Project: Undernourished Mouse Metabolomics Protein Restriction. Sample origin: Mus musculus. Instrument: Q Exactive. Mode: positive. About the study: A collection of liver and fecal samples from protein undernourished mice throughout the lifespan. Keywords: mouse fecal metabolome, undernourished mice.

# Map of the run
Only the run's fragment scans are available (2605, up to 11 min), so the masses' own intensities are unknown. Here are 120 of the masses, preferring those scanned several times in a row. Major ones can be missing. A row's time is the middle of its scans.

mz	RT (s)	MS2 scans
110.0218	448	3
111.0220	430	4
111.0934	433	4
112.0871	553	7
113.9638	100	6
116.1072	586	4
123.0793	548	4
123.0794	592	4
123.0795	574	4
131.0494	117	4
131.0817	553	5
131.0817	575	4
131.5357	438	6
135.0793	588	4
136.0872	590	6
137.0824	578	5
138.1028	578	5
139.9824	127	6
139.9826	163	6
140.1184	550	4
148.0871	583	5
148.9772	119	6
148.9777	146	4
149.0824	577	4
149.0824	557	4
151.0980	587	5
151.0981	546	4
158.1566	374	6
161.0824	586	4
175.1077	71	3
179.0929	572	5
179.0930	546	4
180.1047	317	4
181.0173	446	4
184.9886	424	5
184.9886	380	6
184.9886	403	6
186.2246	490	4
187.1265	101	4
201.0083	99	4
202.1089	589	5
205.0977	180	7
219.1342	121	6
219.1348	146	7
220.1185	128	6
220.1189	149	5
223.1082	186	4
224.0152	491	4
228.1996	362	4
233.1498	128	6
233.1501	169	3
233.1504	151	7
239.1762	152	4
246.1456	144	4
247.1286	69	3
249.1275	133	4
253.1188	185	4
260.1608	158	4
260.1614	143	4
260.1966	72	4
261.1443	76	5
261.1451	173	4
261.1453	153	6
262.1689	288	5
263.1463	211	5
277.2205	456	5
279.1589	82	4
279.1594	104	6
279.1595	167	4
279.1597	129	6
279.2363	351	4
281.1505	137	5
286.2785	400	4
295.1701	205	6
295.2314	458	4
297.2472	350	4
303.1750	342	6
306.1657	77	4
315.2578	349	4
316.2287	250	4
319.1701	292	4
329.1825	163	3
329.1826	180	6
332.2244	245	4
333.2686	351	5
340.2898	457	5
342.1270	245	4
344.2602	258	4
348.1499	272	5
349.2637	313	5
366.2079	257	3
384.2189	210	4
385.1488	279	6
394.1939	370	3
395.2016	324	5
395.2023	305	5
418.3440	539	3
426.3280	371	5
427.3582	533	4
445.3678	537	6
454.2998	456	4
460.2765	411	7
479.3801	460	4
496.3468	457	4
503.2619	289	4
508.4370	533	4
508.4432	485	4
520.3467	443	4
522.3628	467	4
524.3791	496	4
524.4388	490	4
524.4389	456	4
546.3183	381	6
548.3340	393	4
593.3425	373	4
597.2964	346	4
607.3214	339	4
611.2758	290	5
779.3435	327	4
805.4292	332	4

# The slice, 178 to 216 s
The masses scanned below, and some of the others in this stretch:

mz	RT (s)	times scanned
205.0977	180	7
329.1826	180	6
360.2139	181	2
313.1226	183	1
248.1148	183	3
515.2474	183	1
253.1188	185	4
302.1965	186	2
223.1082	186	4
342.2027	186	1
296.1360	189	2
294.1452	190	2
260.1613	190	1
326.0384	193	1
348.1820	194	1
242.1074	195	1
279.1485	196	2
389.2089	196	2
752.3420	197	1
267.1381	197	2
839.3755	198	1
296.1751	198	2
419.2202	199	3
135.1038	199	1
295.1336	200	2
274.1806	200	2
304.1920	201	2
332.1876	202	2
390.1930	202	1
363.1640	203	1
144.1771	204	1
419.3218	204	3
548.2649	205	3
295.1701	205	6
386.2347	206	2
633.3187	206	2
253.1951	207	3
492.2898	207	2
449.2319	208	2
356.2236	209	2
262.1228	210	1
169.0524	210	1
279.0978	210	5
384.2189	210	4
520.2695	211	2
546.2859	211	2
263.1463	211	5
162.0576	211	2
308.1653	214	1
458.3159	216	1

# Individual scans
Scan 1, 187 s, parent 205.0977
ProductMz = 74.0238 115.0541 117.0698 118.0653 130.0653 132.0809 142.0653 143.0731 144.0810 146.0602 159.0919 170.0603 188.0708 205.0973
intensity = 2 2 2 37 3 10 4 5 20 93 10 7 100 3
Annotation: C11H12N2O2, seen as [M+H]+. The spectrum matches Tryptophan, NC(Cc1c[nH]c2ccccc12)C(=O)O (MSI level 2).
Peak formulas, by exact mass:
74.0238: C2H4NO2+
115.0541: C9H7+
117.0698: C9H9+
118.0653: C8H8N+
130.0653: C9H8N+ indolylmethyl (quinolinium)
132.0809: C9H10N+
142.0653: C10H8N+
144.0810: C10H10N+
146.0602: C9H8NO+
159.0919: C10H11N2+ tryptophan immonium
170.0603: C11H8NO+
188.0708: C11H10NO2+
205.0973: C11H13N2O2+ precursor

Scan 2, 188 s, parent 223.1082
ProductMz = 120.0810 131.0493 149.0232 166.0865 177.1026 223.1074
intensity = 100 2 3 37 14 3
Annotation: Putatively Glycyl-L-phenylalanine (C11H14N2O3, [M+H]+): c1(CC(NC(=O)CN)C(=O)O)ccccc1.
Peak formulas, by exact mass:
120.0810: C8H10N+ phenylalanine immonium
131.0493: C9H7O+
166.0865: C9H12NO2+
177.1026: C10H13N2O+
223.1074: C11H15N2O3+ precursor

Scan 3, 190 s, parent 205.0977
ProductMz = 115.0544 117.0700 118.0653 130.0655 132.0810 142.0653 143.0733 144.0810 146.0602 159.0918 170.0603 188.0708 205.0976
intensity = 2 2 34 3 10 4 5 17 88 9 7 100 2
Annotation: [M+H]+ of Tryptophan (C11H12N2O2); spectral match. O=C(O)C(N)Cc1c[nH]c2ccccc12 Regioisomers cannot be ruled out by MS2.
Peak formulas, by exact mass:
115.0544: C9H7+
117.0700: C9H9+
118.0653: C8H8N+
130.0655: C9H8N+ indolylmethyl (quinolinium)
132.0810: C9H10N+
142.0653: C10H8N+
144.0810: C10H10N+
146.0602: C9H8NO+
159.0918: C10H11N2+ tryptophan immonium
170.0603: C11H8NO+
188.0708: C11H10NO2+
205.0976: C11H13N2O2+ precursor

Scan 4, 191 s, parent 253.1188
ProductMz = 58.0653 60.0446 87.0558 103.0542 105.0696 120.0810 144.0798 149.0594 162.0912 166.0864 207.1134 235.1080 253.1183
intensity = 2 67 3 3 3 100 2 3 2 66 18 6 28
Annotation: [M+H]+ of C12H16N2O4. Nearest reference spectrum Ser-phe, C(=O)(NC(Cc1ccccc1)C(=O)O)C(N)CO; the fit is partial, so an isomer is as likely.
Peak formulas, by exact mass:
60.0446: C2H6NO+
87.0558: C3H7N2O+
105.0696: C8H9+
120.0810: C8H10N+
144.0798: C10H10N+
149.0594: C9H9O2+
162.0912: C10H12NO+
166.0864: C9H12NO2+
207.1134: C11H15N2O2+
235.1080: C12H15N2O3+
253.1183: C12H17N2O4+ precursor

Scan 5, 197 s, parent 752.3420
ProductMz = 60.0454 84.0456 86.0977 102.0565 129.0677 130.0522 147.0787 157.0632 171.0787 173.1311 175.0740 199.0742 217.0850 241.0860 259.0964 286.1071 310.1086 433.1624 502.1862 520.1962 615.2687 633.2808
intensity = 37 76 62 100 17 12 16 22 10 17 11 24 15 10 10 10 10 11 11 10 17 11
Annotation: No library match. Formula: undetermined. By mass alone: 84.0456 C4H6NO+, 60.0454 C2H6NO+. Often a marker: 84.0456 (glutamate or glutamine fragment); isomers are possible.

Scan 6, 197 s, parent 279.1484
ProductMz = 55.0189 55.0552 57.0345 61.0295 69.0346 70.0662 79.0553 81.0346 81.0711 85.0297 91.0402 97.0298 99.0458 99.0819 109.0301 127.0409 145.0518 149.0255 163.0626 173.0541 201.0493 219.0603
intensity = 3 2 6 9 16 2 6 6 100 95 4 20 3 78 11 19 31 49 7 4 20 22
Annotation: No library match. Formula: undetermined. By mass alone: 85.0297 C4H5O2+, 81.0711 C6H9+, 81.0346 C5H5O+, 79.0553 C6H7+, 69.0346 C4H5O+, 61.0295 C2H5O2+, 57.0345 C3H5O+.

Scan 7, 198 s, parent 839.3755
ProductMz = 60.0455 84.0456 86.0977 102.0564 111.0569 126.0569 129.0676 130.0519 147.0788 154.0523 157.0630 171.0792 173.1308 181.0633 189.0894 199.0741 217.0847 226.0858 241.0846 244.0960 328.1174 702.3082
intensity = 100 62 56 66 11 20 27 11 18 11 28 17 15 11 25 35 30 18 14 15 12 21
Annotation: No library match. Formula: undetermined. By mass alone: 84.0456 C4H6NO+, 60.0455 C2H6NO+. Often a marker: 84.0456 (glutamate or glutamine fragment); isomers are possible.

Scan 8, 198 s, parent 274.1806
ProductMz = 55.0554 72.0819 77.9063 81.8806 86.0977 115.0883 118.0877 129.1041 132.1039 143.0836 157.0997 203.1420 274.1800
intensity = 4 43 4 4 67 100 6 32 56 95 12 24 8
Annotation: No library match. Formula: undetermined. By mass alone: 86.0977 C5H12N+, 72.0819 C4H10N+. Often a marker: 86.0977 (leucine or isoleucine immonium); isomers are possible.

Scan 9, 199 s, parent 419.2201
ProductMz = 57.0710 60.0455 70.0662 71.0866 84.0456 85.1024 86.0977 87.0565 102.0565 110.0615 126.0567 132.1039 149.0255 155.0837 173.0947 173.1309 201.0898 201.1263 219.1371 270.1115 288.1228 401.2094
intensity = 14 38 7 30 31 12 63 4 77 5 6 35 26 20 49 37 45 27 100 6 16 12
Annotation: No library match. Formula: undetermined. Losses from the precursor: H2O to 401.2094. By mass alone: 86.0977 C5H12N+, 85.1024 C6H13+, 84.0456 C4H6NO+, 71.0866 C5H11+, 70.0662 C4H8N+, 60.0455 C2H6NO+, 57.0710 C4H9+. Often a marker: 86.0977 (leucine or isoleucine immonium), 84.0456 (glutamate or glutamine fragment); isomers are possible.

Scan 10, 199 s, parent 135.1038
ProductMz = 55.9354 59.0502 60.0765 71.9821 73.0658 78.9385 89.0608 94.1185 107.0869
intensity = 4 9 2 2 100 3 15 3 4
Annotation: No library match. Formula: undetermined. Losses from the precursor: C2H6O to 89.0608. By mass alone: 89.0608 C4H9O2+, 73.0658 C4H9O+, 59.0502 C3H7O+. Often a marker: 89.0608 (polyethylene glycol unit); isomers are possible.

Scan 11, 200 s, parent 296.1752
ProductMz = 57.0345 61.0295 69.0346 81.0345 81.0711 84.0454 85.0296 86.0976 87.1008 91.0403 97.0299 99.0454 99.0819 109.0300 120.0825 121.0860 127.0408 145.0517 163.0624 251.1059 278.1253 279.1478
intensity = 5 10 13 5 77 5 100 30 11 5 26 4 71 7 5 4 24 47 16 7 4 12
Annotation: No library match. Formula: undetermined. Losses from the precursor: NH3 to 279.1478. By mass alone: 86.0976 C5H12N+, 85.0296 C4H5O2+, 81.0711 C6H9+, 69.0346 C4H5O+, 61.0295 C2H5O2+. Often a marker: 86.0976 (leucine or isoleucine immonium); isomers are possible.

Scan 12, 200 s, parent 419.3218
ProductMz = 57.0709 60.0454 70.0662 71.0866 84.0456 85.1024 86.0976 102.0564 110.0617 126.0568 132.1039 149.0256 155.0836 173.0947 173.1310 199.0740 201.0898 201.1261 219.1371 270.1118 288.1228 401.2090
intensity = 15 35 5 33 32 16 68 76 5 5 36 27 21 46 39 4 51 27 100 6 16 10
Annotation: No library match. Formula: undetermined. By mass alone: 86.0976 C5H12N+, 85.1024 C6H13+, 84.0456 C4H6NO+, 71.0866 C5H11+, 70.0662 C4H8N+, 60.0454 C2H6NO+, 57.0709 C4H9+. Often a marker: 86.0976 (leucine or isoleucine immonium), 84.0456 (glutamate or glutamine fragment); isomers are possible.

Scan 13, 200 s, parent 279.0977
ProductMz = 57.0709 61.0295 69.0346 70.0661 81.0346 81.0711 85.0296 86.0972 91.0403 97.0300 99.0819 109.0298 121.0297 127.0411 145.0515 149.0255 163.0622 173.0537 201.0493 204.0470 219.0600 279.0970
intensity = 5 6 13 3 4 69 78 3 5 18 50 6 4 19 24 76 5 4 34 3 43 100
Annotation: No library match. Formula: undetermined. Losses from the precursor: C6H6 to 201.0493. By mass alone: 85.0296 C4H5O2+, 81.0711 C6H9+, 81.0346 C5H5O+, 69.0346 C4H5O+, 61.0295 C2H5O2+, 57.0709 C4H9+.

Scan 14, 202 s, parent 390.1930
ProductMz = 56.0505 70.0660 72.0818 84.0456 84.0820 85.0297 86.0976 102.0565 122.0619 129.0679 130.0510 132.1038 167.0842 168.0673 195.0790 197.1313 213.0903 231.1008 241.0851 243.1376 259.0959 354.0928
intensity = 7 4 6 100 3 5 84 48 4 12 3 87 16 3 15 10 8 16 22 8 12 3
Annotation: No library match. Formula: undetermined. By mass alone: 86.0976 C5H12N+, 84.0456 C4H6NO+, 72.0818 C4H10N+, 56.0505 C3H6N+. Often a marker: 86.0976 (leucine or isoleucine immonium), 84.0456 (glutamate or glutamine fragment); isomers are possible.

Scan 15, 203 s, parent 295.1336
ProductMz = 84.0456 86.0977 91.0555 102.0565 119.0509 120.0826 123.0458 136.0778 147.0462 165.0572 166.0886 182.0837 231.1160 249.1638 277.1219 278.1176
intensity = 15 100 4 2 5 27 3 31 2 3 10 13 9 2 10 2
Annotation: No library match. Formula: undetermined. Losses from the precursor: H2O to 277.1219. By mass alone: 86.0977 C5H12N+, 84.0456 C4H6NO+. Often a marker: 86.0977 (leucine or isoleucine immonium), 84.0456 (glutamate or glutamine fragment); isomers are possible.

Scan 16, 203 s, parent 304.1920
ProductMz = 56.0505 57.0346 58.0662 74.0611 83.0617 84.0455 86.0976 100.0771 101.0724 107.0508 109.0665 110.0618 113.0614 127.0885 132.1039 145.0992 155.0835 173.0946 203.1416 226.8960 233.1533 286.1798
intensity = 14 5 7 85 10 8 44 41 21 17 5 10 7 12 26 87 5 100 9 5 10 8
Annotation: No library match. Formula: undetermined. By mass alone: 86.0976 C5H12N+, 84.0455 C4H6NO+, 74.0611 C3H8NO+, 58.0662 C3H8N+, 57.0346 C3H5O+, 56.0505 C3H6N+. Often a marker: 86.0976 (leucine or isoleucine immonium); isomers are possible.

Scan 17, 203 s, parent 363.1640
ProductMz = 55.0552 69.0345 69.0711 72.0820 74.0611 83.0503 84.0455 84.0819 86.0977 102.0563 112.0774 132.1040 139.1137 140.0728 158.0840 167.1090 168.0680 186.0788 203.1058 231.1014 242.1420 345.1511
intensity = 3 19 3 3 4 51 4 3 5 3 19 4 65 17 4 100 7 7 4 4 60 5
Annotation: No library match. Formula: undetermined. By mass alone: 86.0977 C5H12N+, 83.0503 C5H7O+, 69.0345 C4H5O+.

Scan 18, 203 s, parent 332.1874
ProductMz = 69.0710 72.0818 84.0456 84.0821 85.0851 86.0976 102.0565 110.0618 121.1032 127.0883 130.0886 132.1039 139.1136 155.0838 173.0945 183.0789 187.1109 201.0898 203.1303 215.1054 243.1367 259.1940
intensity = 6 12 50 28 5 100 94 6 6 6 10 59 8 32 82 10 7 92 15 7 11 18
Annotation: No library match. Formula: undetermined. By mass alone: 86.0976 C5H12N+, 84.0456 C4H6NO+, 72.0818 C4H10N+, 69.0710 C5H9+. Often a marker: 86.0976 (leucine or isoleucine immonium), 84.0456 (glutamate or glutamine fragment); isomers are possible.

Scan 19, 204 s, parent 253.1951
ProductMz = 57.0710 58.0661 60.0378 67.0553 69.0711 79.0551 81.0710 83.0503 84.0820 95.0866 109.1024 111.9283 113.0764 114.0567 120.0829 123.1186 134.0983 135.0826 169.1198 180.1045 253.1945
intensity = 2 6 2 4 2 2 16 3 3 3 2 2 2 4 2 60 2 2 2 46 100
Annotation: Best ion formula, uncertain: C19H25+. This spectrum alone may not be enough to confirm it.

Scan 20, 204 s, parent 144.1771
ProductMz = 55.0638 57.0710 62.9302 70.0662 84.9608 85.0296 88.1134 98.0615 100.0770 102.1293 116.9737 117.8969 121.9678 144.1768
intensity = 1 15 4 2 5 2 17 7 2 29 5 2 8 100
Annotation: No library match. Formula: undetermined. Losses from the precursor: C3H6 to 102.1293, C4H8 to 88.1134. By mass alone: 57.0710 C4H9+.

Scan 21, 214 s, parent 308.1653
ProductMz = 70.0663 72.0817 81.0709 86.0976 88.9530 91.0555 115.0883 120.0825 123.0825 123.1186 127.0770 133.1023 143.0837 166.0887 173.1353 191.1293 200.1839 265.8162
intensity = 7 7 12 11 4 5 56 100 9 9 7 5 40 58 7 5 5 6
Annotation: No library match. Formula: undetermined. By mass alone: 133.1023 C10H13+, 91.0555 C7H7+, 86.0976 C5H12N+, 81.0709 C6H9+, 72.0817 C4H10N+, 70.0663 C4H8N+.

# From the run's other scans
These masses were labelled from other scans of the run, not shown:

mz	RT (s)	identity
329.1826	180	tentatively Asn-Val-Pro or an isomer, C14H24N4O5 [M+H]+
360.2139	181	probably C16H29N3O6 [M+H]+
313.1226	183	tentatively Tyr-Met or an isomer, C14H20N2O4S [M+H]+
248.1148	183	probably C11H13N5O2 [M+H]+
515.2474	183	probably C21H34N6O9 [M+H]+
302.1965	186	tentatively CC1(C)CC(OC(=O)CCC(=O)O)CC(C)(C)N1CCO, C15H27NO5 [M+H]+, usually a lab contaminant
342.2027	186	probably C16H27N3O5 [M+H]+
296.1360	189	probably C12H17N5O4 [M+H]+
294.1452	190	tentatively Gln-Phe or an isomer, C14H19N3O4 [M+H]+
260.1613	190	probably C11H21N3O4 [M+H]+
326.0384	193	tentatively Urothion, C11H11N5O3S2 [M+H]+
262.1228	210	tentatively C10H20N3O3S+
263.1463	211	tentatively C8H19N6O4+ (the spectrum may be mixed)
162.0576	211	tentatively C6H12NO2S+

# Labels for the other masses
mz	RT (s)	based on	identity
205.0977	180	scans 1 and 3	putatively Tryptophan, C11H12N2O2 [M+H]+
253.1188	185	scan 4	tentatively Ser-phe or an isomer, C12H16N2O4 [M+H]+
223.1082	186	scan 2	putatively Glycyl-L-phenylalanine, C11H14N2O3 [M+H]+
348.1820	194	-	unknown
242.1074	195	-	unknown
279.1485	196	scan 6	unknown
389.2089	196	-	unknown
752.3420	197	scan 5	unknown
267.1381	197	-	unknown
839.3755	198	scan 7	unknown
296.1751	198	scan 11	unknown
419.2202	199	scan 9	unknown
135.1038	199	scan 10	unknown
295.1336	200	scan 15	unknown
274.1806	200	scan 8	unknown
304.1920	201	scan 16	unknown
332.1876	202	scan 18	unknown
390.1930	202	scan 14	unknown
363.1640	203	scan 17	unknown
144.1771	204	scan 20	unknown
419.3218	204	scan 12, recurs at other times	unknown (perhaps background, or a peak's tail)
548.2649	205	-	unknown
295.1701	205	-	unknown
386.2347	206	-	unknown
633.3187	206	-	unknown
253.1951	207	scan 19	tentatively C19H25+
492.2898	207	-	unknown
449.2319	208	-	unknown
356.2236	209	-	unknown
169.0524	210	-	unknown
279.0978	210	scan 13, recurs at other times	unknown (perhaps background, or a peak's tail)
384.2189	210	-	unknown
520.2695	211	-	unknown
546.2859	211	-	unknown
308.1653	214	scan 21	unknown
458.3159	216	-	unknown